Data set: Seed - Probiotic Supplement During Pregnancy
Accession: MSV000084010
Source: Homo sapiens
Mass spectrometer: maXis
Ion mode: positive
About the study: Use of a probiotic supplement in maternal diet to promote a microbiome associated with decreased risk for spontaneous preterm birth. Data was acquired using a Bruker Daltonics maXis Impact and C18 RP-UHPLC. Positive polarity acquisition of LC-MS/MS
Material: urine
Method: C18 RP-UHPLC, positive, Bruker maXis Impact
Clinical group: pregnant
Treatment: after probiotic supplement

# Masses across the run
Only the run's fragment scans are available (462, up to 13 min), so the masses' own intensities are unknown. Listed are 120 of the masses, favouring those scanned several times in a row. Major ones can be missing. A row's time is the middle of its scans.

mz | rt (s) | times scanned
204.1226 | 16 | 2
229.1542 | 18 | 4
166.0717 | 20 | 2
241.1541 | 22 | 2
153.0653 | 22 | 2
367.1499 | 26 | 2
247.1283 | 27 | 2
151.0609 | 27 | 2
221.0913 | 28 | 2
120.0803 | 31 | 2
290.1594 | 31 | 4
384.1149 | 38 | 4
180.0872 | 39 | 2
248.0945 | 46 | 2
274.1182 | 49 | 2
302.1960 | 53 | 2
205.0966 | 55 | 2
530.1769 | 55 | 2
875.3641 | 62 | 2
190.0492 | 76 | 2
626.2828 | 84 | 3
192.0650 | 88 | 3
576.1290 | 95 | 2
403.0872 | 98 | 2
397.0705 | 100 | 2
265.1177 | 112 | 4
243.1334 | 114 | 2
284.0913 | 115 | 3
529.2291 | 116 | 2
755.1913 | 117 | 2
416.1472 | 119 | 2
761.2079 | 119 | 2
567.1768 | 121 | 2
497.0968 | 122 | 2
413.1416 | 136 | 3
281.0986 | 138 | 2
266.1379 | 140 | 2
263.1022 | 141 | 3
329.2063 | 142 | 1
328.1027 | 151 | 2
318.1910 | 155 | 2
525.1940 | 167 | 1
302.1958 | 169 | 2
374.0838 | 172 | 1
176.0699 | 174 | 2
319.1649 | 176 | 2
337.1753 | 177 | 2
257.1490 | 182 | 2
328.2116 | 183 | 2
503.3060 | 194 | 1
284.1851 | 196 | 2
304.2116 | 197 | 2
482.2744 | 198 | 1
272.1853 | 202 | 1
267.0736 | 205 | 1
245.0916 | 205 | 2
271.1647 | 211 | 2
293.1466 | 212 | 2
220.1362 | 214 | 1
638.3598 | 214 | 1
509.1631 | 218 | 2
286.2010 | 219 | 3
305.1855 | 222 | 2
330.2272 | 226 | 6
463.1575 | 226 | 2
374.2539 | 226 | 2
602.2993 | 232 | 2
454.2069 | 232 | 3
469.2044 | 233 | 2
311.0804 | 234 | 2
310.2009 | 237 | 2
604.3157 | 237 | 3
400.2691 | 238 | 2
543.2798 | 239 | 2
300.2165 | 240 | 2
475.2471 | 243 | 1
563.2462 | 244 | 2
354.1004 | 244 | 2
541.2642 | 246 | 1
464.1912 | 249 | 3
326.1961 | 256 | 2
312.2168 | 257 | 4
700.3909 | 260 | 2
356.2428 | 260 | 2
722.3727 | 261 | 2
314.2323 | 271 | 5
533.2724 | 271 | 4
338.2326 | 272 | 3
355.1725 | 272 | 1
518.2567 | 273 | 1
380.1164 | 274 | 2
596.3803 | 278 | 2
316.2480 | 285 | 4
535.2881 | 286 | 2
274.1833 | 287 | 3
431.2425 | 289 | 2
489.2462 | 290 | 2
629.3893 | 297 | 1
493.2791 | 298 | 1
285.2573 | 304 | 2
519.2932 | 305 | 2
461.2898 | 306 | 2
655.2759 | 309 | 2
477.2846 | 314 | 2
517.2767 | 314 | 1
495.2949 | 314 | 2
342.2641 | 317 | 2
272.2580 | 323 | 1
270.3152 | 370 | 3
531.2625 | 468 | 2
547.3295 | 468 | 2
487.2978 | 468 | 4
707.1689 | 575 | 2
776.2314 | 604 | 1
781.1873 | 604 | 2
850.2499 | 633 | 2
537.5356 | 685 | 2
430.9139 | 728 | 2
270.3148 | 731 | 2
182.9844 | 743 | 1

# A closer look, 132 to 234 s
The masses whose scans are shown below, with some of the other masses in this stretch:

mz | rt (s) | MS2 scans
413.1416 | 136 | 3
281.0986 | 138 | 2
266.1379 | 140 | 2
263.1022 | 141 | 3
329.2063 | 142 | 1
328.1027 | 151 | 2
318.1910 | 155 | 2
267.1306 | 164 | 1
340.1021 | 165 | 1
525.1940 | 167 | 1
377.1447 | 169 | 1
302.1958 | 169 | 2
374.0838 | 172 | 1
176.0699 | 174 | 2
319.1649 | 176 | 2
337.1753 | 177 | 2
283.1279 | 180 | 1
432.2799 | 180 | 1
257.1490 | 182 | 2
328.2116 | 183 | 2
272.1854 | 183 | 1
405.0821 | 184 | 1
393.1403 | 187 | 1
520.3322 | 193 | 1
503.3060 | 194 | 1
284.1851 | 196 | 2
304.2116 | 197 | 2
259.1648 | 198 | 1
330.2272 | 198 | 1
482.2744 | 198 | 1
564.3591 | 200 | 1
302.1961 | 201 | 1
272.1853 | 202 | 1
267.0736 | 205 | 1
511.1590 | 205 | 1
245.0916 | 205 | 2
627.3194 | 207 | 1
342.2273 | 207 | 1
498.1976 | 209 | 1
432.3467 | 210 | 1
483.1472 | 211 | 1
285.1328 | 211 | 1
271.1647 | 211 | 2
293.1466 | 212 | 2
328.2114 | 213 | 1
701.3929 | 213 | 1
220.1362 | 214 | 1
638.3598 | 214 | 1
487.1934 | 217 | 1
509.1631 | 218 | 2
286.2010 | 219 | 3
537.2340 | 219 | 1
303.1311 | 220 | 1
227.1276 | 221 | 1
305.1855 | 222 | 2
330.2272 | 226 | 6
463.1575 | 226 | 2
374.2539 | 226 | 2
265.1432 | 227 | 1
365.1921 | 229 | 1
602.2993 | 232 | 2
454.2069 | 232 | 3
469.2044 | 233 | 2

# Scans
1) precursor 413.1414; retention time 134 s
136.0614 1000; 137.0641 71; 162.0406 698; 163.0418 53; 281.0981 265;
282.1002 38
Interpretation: [M+H]+ of N6-Threonylcarbamoyladenosine (C15H20N6O8); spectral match. CC(O)C(NC(=O)Nc1ncnc2c1ncn2C1OC(CO)C(O)C1O)C(=O)O. Compound class: Nucleosides, nucleotides, and analogues / Purine nucleosides.
Fragment ions:
- 136.0614 C5H6N5+ protonated adenine
- 162.0406 C6H4N5O+
- 281.0981 C10H13N6O4+ from *n1cnc2c(NC(=O)NC(C(=O)O)C(C)O)ncnc21

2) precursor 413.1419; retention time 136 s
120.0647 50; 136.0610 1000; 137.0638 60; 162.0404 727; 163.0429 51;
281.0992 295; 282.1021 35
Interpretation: Level 2: N6-Threonylcarbamoyladenosine | C15H20N6O8 | [M+H]+ | CC(O)C(NC(=O)Nc1ncnc2c1ncn2C1OC(CO)C(O)C1O)C(=O)O. Compound class: Purine nucleosides.
Fragment ions:
- 120.0647 C4H10NO3+ from *NC(C(=O)O)C(C)O
- 281.0992 C10H13N6O4+ from *n1cnc2c(NC(=O)NC(C(=O)O)C(C)O)ncnc21

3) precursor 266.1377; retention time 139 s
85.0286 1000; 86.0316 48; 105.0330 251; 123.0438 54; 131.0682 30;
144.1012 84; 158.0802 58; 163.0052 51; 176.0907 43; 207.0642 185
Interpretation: Ion formula C14H20NO4+; adduct and structure open. Confidence 1.00. Likely class: Benzene and substituted derivatives.
Fragment ions:
- 85.0286 C4H5O2+ loss of C10H15NO2
- 105.0330 C7H5O+ loss of C7H15NO3
- 123.0438 C7H7O2+ loss of C7H13NO2
- 144.1012 C7H14NO2+ loss of C7H6O2
- 158.0802 C7H12NO3+ loss of C7H8O
- 176.0907 C7H14NO4+ loss of C7H6
- 207.0642 C11H11O4+ loss of C3H9N

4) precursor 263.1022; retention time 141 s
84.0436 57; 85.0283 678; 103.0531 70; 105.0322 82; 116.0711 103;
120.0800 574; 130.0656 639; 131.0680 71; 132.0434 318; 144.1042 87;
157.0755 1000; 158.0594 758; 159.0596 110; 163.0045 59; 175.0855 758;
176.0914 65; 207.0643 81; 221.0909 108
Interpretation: Likely formula C13H14N2O4 ([M+H]+, ion C13H15N2O4+). Confidence 0.99.
Fragment ions:
- 84.0436 C4H6NO+ loss of C9H9NO3
- 85.0283 C4H5O2+ loss of C9H10N2O2
- 103.0531 C8H7+ loss of C5H8N2O4
- 105.0322 C7H5O+ loss of C6H10N2O3
- 116.0711 C5H10NO2+ loss of C8H5NO2
- 120.0800 C8H10N+ loss of C5H5NO4
- 130.0656 C9H8N+ loss of C4H7NO4
- 132.0434 C8H6NO+ loss of C5H9NO3
- 157.0755 C10H9N2+ loss of C3H6O4
- 158.0594 C10H8NO+ loss of C3H7NO3
- 175.0855 C10H11N2O+ loss of C3H4O3
- 207.0643 C11H11O4+ loss of C2H4N2
- 221.0909 C11H13N2O3+ loss of C2H2O

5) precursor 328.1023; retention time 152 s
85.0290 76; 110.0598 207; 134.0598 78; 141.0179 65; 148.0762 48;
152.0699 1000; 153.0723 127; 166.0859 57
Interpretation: Level 3: C14H17NO8 | [M+H]+ | Acetaminophen glucuronide or isomer | CC(=O)Nc1ccc(OC2OC(C(=O)O)C(O)C(O)C2O)cc1. Class: Organooxygen compounds.
Fragment ions:
- 85.0290 C4H5O2+
- 110.0598 C6H8NO+
- 141.0179 C6H5O4+ loss of C8H13NO4
- 152.0699 C8H10NO2+ loss of C6H8O6

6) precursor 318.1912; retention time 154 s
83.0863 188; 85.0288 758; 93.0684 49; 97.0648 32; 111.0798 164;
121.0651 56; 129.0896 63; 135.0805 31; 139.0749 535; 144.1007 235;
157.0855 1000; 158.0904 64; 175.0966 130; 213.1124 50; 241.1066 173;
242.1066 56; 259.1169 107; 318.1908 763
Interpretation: Lipid: CAR 8:1;O2 (C15H27NO6, [M+H]+).
Fragment ions:
- 83.0863 C6H11+
- 85.0288 C4H5O2+
- 93.0684 C7H9+
- 111.0798 C7H11O+
- 121.0651 C8H9O+
- 129.0896 C7H13O2+ loss of C8H15NO4
- 139.0749 C8H11O2+ loss of C7H17NO4
- 144.1007 C7H14NO2+ loss of C8H14O4
- 157.0855 C8H13O3+ loss of C7H15NO3
- 175.0966 C8H15O4+ loss of C7H13NO2
- 213.1124 C11H17O4+ loss of C4H11NO2
- 241.1066 C12H17O5+
- 259.1169 C12H19O6+ loss of C3H9N
- 318.1908 C15H28NO6+ (precursor)

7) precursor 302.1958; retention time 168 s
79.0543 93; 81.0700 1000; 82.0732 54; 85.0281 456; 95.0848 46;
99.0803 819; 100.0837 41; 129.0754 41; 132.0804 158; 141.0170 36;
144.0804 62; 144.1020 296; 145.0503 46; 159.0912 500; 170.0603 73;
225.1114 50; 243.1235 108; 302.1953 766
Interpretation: Level 3: CAR 8:1;O | C15H27NO5 | [M+H]+. The places of the oxygens and of any double bond are not determined.
Fragment ions:
- 79.0543 C6H7+
- 81.0700 C6H9+
- 85.0281 C4H5O2+
- 95.0848 C7H11+
- 99.0803 C6H11O+
- 132.0804 C9H10N+
- 144.0804 C10H10N+
- 144.1020 C7H14NO2+ loss of C8H14O3
- 145.0503 C6H9O4+ loss of C9H19NO
- 225.1114 C12H17O4+
- 243.1235 C12H19O5+ loss of C3H9N
- 302.1953 C15H28NO5+ (precursor)

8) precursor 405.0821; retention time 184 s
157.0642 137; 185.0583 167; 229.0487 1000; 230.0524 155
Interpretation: Likely formula C19H16O10 ([M+H]+, ion C19H17O10+). Confidence 0.98. Likely class: Organooxygen compounds.
Fragment ions:
- 157.0642 C11H9O+
- 185.0583 C12H9O2+
- 229.0487 C13H9O4+ loss of C6H8O6
Ranked candidates for C19H16O10 [M+H]+:
- urolithin A 8-O-glucuronide, O=C(O)C1OC(Oc2ccc3c(c2)c(=O)oc2cc(O)ccc23)C(O)C(O)C1O 0.22
- O=C(O)C1OC(Oc2ccc3c(c2)oc(=O)c2cc(O)ccc23)C(O)C(O)C1O 0.17
- none of these 0.61

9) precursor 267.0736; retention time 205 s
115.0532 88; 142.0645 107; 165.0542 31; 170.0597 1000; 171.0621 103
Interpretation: Ion formula probably C13H12N2NaO3+. Confidence 0.78.
Fragment ions:
- 115.0532 C9H7+ loss of C4H5N2NaO3
- 142.0645 C10H8N+ loss of C3H4NNaO3
- 170.0597 C11H8NO+ loss of C2H4NNaO2
Ranked candidates for C13H12N2O3 [M+Na]+:
- 2-[3-(1H-indol-2-yl)prop-2-enoylamino]acetic acid, O=C(O)CNC(=O)C=Cc1cc2ccccc2[nH]1 0.15
- Indolyl-3-acryloylglycine, O=C(O)CNC(=O)C=Cc1c[nH]c2ccccc12 0.05
- none of these 0.80

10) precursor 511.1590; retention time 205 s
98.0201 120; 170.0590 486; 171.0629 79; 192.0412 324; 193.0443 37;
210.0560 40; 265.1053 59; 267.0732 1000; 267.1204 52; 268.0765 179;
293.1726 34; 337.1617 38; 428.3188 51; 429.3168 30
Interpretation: Ion formula probably C26H24N4NaO6+. Confidence 0.81.
Fragment ions:
- 98.0201 C2H5NNaO2+
- 170.0590 C11H8NO+

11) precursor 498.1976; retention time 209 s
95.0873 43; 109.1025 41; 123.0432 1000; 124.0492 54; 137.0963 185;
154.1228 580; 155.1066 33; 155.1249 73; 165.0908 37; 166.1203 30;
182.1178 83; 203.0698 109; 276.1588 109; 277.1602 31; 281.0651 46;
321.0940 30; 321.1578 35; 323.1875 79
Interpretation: Likely formula C23H31NO11 ([M+H]+, ion C23H32NO11+). Confidence 0.95. Likely class: Organooxygen compounds.
Fragment ions:
- 123.0432 C7H7O2+
- 137.0963 C9H13O+
- 154.1228 C9H16NO+
- 182.1178 C10H16NO2+
- 203.0698 C12H11O3+
- 276.1588 C16H22NO3+
- 281.0651 C13H13O7+

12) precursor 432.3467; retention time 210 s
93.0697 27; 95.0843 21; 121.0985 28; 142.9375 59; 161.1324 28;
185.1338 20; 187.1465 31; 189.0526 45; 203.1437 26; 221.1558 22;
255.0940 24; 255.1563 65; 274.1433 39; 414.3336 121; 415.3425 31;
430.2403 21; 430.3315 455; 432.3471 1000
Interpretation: Ion formula C27H46NO3+; adduct and structure open.

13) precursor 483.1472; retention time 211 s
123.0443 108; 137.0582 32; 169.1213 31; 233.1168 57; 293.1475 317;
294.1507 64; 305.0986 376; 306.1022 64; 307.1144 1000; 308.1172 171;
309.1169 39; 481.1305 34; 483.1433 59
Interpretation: Ion formula probably C20H28NaO12+. Confidence 0.70.
Fragment ions:
- 123.0443 C7H7O2+
- 233.1168 C14H17O3+
- 293.1475 C18H22NaO2+ loss of C2H6O10
- 307.1144 C14H20NaO6+ loss of C6H8O6
- 483.1433 C20H28NaO12+ (precursor)

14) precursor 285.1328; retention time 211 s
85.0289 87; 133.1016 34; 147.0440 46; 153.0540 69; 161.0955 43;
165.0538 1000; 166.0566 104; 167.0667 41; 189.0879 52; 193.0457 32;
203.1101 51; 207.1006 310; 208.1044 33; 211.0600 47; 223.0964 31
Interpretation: [M+H]+ of C14H20O6; best candidate, uncertain: Cc1c(CCCC(C)O)oc(CCC(=O)O)c1C(=O)O. Confidence 0.57.
Fragment ions:
- 85.0289 C4H5O2+
- 147.0440 C9H7O2+
- 153.0540 C8H9O3+ loss of C6H12O3
- 161.0955 C11H13O+ loss of C3H8O5
- 165.0538 C9H9O3+ loss of C5H12O3
- 207.1006 C12H15O3+ loss of C2H6O3
- 211.0600 C10H11O5+ loss of C4H10O
Ranked candidates for C14H20O6 [M+H]+:
- Cc1c(CCCC(C)O)oc(CCC(=O)O)c1C(=O)O 0.57
- none of these 0.43

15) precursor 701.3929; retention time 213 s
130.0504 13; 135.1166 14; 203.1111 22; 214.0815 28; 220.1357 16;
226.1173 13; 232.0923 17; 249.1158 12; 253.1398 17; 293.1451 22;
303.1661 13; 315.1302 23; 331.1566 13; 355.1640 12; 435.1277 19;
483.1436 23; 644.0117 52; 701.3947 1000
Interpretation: Ion formula C30H62NaO16+; adduct and structure open. Another ion of the same compound would help confirm this.

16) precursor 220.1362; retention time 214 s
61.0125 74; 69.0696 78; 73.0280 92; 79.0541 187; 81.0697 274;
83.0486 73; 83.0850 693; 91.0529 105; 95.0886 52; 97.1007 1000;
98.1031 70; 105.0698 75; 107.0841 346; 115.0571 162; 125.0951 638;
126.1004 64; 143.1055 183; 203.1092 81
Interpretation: Ion formula probably C10H22NO2S+. This spectrum alone may not be enough to confirm it. Confidence 0.79.
Fragment ions:
- 69.0696 C5H9+ loss of C5H13NO2S
- 73.0280 C3H5O2+ loss of C7H17NS
- 79.0541 C6H7+
- 81.0697 C6H9+
- 83.0486 C5H7O+
- 83.0850 C6H11+ loss of C4H11NO2S
- 91.0529 C7H7+
- 97.1007 C7H13+ loss of C3H9NO2S
- 105.0698 C8H9+
- 107.0841 C8H11+
- 115.0571 C6H11S+ loss of C4H11NO2
- 125.0951 C8H13O+
- 143.1055 C8H15O2+ loss of C2H7NS
- 203.1092 C10H19O2S+ loss of NH3

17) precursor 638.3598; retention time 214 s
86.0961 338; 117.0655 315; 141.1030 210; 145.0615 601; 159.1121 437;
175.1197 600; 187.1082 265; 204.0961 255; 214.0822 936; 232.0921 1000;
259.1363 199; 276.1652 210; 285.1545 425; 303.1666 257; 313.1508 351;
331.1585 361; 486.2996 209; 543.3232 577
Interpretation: Low-mass fragments fit 141.1030 C7H13N2O+, 86.0961 C5H12N+.

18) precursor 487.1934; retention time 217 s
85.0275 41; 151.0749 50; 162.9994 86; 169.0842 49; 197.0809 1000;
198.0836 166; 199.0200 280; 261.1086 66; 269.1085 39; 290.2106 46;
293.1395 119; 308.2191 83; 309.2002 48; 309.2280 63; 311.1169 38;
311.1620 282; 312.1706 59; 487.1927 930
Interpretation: Tentatively 16-Glucuronide-estriol, CC12CCC3c4ccc(O)cc4CCC3C1CC(OC1OC(C(=O)O)C(O)C(O)C1O)C2O or a related isomer (C24H32O9, [M+Na]+). Confidence 0.56.
Fragment ions:
- 85.0275 C4H5O2+
- 151.0749 C9H11O2+
- 162.9994 C6H4NaO4+
- 197.0809 C10H13O4+
- 199.0200 C6H8NaO6+
- 261.1086 C13H18NaO4+
- 293.1395 C16H21O5+ loss of C8H11NaO4
- 487.1927 C24H32NaO9+ (precursor)

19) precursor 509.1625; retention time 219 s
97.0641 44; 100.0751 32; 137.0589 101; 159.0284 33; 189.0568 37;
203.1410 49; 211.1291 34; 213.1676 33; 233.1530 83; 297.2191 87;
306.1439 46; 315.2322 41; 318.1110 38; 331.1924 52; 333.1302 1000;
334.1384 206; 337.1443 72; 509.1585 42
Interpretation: Ion formula probably C22H30NaO12+. Confidence 0.67.
Fragment ions:
- 97.0641 C6H9O+
- 137.0589 C8H9O2+
- 233.1530 C15H21O2+
- 333.1302 C16H22NaO6+ loss of C6H8O6
- 509.1585 C22H30NaO12+ (precursor)

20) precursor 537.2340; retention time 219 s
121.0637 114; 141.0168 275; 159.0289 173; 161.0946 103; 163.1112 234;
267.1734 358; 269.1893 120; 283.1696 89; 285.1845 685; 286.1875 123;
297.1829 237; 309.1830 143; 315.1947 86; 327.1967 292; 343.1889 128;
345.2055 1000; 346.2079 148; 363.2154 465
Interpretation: Ion formula probably C27H37O11+. Confidence 0.57.
Fragment ions:
- 121.0637 C8H9O+
- 141.0168 C6H5O4+
- 159.0289 C6H7O5+
- 161.0946 C11H13O+
- 163.1112 C11H15O+
- 267.1734 C19H23O+
- 269.1893 C19H25O+
- 283.1696 C19H23O2+
- 285.1845 C19H25O2+
- 297.1829 C20H25O2+
- 309.1830 C21H25O2+
- 315.1947 C20H27O3+
- 327.1967 C21H27O3+
- 343.1889 C21H27O4+ loss of C6H10O7
- 345.2055 C21H29O4+ loss of C6H8O7
- 363.2154 C21H31O5+ loss of C6H6O6

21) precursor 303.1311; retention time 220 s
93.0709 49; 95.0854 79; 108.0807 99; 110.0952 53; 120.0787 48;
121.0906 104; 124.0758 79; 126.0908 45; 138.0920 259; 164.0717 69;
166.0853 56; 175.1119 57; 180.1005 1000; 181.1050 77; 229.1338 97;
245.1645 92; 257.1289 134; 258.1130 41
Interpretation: Ion formula probably C16H19N2O4+. Confidence 0.85.
Fragment ions:
- 93.0709 C7H9+
- 95.0854 C7H11+
- 108.0807 C7H10N+ loss of C9H9NO4
- 110.0952 C7H12N+ loss of C9H7NO4
- 124.0758 C7H10NO+ loss of C9H9NO3
- 126.0908 C7H12NO+ loss of C9H7NO3
- 138.0920 C8H12NO+ loss of C8H7NO3
- 166.0853 C9H12NO2+ loss of C7H7NO2
- 175.1119 C12H15O+ loss of C4H4N2O3
- 180.1005 C10H14NO2+ loss of C6H5NO2
- 229.1338 C14H17N2O+ loss of C2H2O3
- 257.1289 C15H17N2O2+ loss of CH2O2
- 258.1130 C15H16NO3+ loss of CH3NO

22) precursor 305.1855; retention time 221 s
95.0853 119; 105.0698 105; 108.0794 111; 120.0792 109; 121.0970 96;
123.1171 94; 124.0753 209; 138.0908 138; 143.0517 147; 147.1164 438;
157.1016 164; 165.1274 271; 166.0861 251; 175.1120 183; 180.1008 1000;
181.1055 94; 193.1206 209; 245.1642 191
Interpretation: Ion formula C17H25N2O3+; adduct and structure open. A better scan would help confirm this. Confidence 0.96.
Fragment ions:
- 95.0853 C7H11+
- 105.0698 C8H9+
- 108.0794 C7H10N+ loss of C10H15NO3
- 120.0792 C8H10N+ loss of C9H15NO3
- 121.0970 C4H13N2O2+ loss of C13H12O
- 123.1171 C9H15+ loss of C8H10N2O3
- 124.0753 C7H10NO+ loss of C10H15NO2
- 138.0908 C8H12NO+ loss of C9H13NO2
- 147.1164 C11H15+ loss of C6H10N2O3
- 157.1016 C12H13+ loss of C5H12N2O3
- 165.1274 C11H17O+ loss of C6H8N2O2
- 166.0861 C9H12NO2+ loss of C8H13NO
- 175.1120 C12H15O+ loss of C5H10N2O2
- 180.1008 C10H14NO2+ loss of C7H11NO
- 193.1206 C12H17O2+ loss of C5H8N2O
- 245.1642 C15H21N2O+ loss of C2H4O2

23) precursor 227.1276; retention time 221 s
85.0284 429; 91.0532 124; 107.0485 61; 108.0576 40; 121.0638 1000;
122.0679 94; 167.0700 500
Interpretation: Likely formula C12H18O4 ([M+H]+, ion C12H19O4+). Confidence 0.96.
Fragment ions:
- 85.0284 C4H5O2+ loss of C8H14O2
- 91.0532 C7H7+ loss of C5H12O4
- 107.0485 C7H7O+ loss of C5H12O3
- 121.0638 C8H9O+ loss of C4H10O3
- 167.0700 C9H11O3+ loss of C3H8O

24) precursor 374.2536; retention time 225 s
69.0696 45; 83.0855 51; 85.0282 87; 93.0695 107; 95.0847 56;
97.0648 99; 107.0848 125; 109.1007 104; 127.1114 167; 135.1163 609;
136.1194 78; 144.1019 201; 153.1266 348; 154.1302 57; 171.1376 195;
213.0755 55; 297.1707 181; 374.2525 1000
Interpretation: Likely formula C19H35NO6 ([M+H]+, ion C19H36NO6+). Confidence 0.81.
Fragment ions:
- 69.0696 C5H9+
- 83.0855 C6H11+
- 85.0282 C4H5O2+
- 93.0695 C7H9+
- 95.0847 C7H11+
- 97.0648 C6H9O+
- 107.0848 C8H11+
- 109.1007 C8H13+
- 127.1114 C8H15O+
- 135.1163 C10H15+
- 144.1019 C7H14NO2+
- 153.1266 C10H17O+
- 171.1376 C10H19O2+
- 297.1707 C16H25O5+
- 374.2525 C19H36NO6+ (precursor)
Ranked candidates for C19H35NO6 [M+H]+:
- CCCCCC(O)C1CCC(CC(=O)OC(CC(=O)[O-])C[N+](C)(C)C)O1 (in silico) 0.12
- none of these 0.88

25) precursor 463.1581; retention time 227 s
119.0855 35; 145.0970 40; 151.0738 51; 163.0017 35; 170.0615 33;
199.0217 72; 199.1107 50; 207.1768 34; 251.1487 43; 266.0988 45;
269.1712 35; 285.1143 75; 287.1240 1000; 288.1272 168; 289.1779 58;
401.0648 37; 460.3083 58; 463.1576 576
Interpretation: Ion formula probably C21H28NaO10+. Confidence 0.53.
Fragment ions:
- 151.0738 C9H11O2+
- 199.1107 C14H15O+
- 251.1487 C11H23O6+
- 285.1143 C10H21O9+ loss of C11H7NaO
- 287.1240 C15H20NaO4+ loss of C6H8O6
- 463.1576 C21H28NaO10+ (precursor)

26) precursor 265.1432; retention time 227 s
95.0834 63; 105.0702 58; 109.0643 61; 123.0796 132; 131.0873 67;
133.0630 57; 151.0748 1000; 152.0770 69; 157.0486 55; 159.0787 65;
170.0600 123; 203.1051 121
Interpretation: [M+H]+ of C15H20O4; best candidate, uncertain: Gamma-CEHC, Cc1c(O)cc2c(c1C)OC(C)(CCC(=O)O)CC2. Confidence 0.57.
Fragment ions:
- 105.0702 C8H9+ loss of C7H12O4
- 109.0643 C7H9O+ loss of C8H12O3
- 123.0796 C8H11O+ loss of C7H10O3
- 133.0630 C9H9O+ loss of C6H12O3
- 151.0748 C9H11O2+ loss of C6H10O2
- 157.0486 C7H9O4+ loss of C8H12
- 159.0787 C11H11O+ loss of C4H10O3
- 203.1051 C13H15O2+ loss of C2H6O2
Ranked candidates for C15H20O4 [M+H]+:
- Gamma-CEHC, Cc1c(O)cc2c(c1C)OC(C)(CCC(=O)O)CC2 0.57
- Cc1cc2c(c(C)c1O)CC(CC(=O)O)C(C)(C)O2 0.05
- Cc1cc2c(c(C)c1O)CCC(C)(CCC(=O)O)O2 0.04
- Cc1cc(O)c(C)c2c1OC(C)(CCC(=O)O)CC2 0.03
- none of these 0.31

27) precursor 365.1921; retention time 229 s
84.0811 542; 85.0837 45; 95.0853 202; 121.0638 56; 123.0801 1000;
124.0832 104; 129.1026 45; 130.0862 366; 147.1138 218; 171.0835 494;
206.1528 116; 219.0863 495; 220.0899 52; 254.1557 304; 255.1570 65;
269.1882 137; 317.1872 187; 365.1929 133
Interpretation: Likely formula C16H32N2O3S2 ([M+H]+, ion C16H33N2O3S2+). Confidence 0.76. Likely class: Carboxylic acids and derivatives.
Fragment ions:
- 84.0811 C5H10N+
- 95.0853 C7H11+
- 121.0638 C8H9O+
- 123.0801 C8H11O+
- 129.1026 C6H13N2O+
- 130.0862 C6H12NO2+
- 171.0835 C9H15OS+ loss of C7H18N2O2S
- 206.1528 C13H20NO+
- 219.0863 C10H19OS2+ loss of C6H14N2O2
- 254.1557 C14H24NOS+
- 317.1872 C15H29N2O3S+ loss of CH4S
- 365.1929 C16H33N2O3S2+ (precursor)
Ranked candidates for C16H32N2O3S2 [M+H]+:
- CSCCC(CCCCC(=O)NCCCCC(N)C(=O)O)SC (in silico) 0.18
- none of these 0.82

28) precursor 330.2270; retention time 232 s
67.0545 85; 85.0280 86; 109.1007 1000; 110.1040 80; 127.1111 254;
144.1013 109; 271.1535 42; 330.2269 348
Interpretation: Likely formula C17H31NO5 ([M+H]+, ion C17H32NO5+). Confidence 0.89.
Fragment ions:
- 67.0545 C5H7+
- 85.0280 C4H5O2+
- 109.1007 C8H13+
- 127.1111 C8H15O+
- 144.1013 C7H14NO2+ loss of C10H18O3
- 271.1535 C14H23O5+ loss of C3H9N
- 330.2269 C17H32NO5+ (precursor)

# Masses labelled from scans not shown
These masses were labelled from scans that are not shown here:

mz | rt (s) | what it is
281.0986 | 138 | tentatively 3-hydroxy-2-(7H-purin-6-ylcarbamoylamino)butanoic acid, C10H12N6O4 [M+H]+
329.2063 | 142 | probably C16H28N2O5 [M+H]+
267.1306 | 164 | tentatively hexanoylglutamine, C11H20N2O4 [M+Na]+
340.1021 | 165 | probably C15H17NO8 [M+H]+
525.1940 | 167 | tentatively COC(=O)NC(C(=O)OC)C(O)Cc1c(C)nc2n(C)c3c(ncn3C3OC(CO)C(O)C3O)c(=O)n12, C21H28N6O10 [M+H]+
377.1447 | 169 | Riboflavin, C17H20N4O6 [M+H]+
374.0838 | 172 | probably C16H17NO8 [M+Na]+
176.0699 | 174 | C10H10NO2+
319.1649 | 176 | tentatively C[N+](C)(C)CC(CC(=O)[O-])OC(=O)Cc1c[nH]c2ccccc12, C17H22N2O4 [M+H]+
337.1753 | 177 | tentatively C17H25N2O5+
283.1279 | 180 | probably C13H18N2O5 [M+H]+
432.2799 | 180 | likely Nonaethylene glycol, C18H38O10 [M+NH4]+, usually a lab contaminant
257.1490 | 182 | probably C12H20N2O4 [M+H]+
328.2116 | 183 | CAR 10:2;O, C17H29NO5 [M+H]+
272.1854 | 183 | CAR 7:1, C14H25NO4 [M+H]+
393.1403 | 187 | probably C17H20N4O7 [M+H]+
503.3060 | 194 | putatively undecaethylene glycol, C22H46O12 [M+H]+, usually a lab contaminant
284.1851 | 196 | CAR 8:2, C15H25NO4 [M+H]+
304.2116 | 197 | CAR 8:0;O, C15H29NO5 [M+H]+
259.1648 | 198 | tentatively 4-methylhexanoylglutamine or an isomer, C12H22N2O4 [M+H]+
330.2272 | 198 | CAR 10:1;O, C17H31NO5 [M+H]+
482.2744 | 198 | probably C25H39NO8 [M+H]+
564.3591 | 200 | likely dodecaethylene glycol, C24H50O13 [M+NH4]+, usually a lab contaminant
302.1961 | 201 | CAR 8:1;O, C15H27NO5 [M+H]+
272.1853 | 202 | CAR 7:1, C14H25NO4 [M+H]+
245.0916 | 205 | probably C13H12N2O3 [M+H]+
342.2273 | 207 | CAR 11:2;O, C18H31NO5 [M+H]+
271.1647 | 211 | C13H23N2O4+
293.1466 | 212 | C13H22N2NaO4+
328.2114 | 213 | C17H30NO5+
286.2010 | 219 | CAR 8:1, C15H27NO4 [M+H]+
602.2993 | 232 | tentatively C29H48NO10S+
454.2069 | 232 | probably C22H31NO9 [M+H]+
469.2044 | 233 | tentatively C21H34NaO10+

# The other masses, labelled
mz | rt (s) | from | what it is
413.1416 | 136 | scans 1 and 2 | putatively N6-Threonylcarbamoyladenosine, C15H20N6O8 [M+H]+
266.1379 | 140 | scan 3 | C14H20NO4+
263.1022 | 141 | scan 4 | probably C13H14N2O4 [M+H]+
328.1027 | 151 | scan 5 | tentatively Acetaminophen glucuronide or an isomer, C14H17NO8 [M+H]+
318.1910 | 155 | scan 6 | CAR 8:1;O2, C15H27NO6 [M+H]+
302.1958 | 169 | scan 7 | CAR 8:1;O, C15H27NO5 [M+H]+
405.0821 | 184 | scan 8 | probably C19H16O10 [M+H]+
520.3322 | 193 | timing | probably [M+NH4]+ of the molecule that gives 503.3060 (putatively undecaethylene glycol), usually a lab contaminant
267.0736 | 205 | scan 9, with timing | probably [M+Na]+ of the molecule that gives 245.0916 (C13H12N2O3)
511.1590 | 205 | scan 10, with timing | probably [2M+Na]+ of the molecule that gives 245.0916 (C13H12N2O3)
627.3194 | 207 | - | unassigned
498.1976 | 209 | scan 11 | probably C23H31NO11 [M+H]+
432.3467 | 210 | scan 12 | probably C27H46NO3+
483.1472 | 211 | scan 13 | tentatively C20H28NaO12+
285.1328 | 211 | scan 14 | tentatively Cc1c(CCCC(C)O)oc(CCC(=O)O)c1C(=O)O, C14H20O6 [M+H]+
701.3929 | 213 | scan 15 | probably C30H62NaO16+
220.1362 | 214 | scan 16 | tentatively C10H22NO2S+
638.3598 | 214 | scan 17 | unassigned
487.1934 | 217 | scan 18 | tentatively 16-Glucuronide-estriol or an isomer, C24H32O9 [M+Na]+
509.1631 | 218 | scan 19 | tentatively C22H30NaO12+
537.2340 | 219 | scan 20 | tentatively C27H37O11+
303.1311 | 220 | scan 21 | tentatively C16H19N2O4+
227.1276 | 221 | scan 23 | probably C12H18O4 [M+H]+
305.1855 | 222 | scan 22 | probably C17H25N2O3+
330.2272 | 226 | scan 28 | probably C17H31NO5 [M+H]+
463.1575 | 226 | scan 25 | tentatively C21H28NaO10+
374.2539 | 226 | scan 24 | probably C19H35NO6 [M+H]+
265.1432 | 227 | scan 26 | tentatively Gamma-CEHC, C15H20O4 [M+H]+
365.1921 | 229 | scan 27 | probably C16H32N2O3S2 [M+H]+

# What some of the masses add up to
- At 194 s, 2 masses probably come from one molecule, putatively undecaethylene glycol (C22H46O12), usually a lab contaminant: 503.3060 [M+H]+ and 520.3322 [M+NH4]+.
- At 205 s, 3 masses probably come from one molecule, C13H12N2O3: 245.0916 [M+H]+, 267.0736 [M+Na]+ and 511.1590 [2M+Na]+.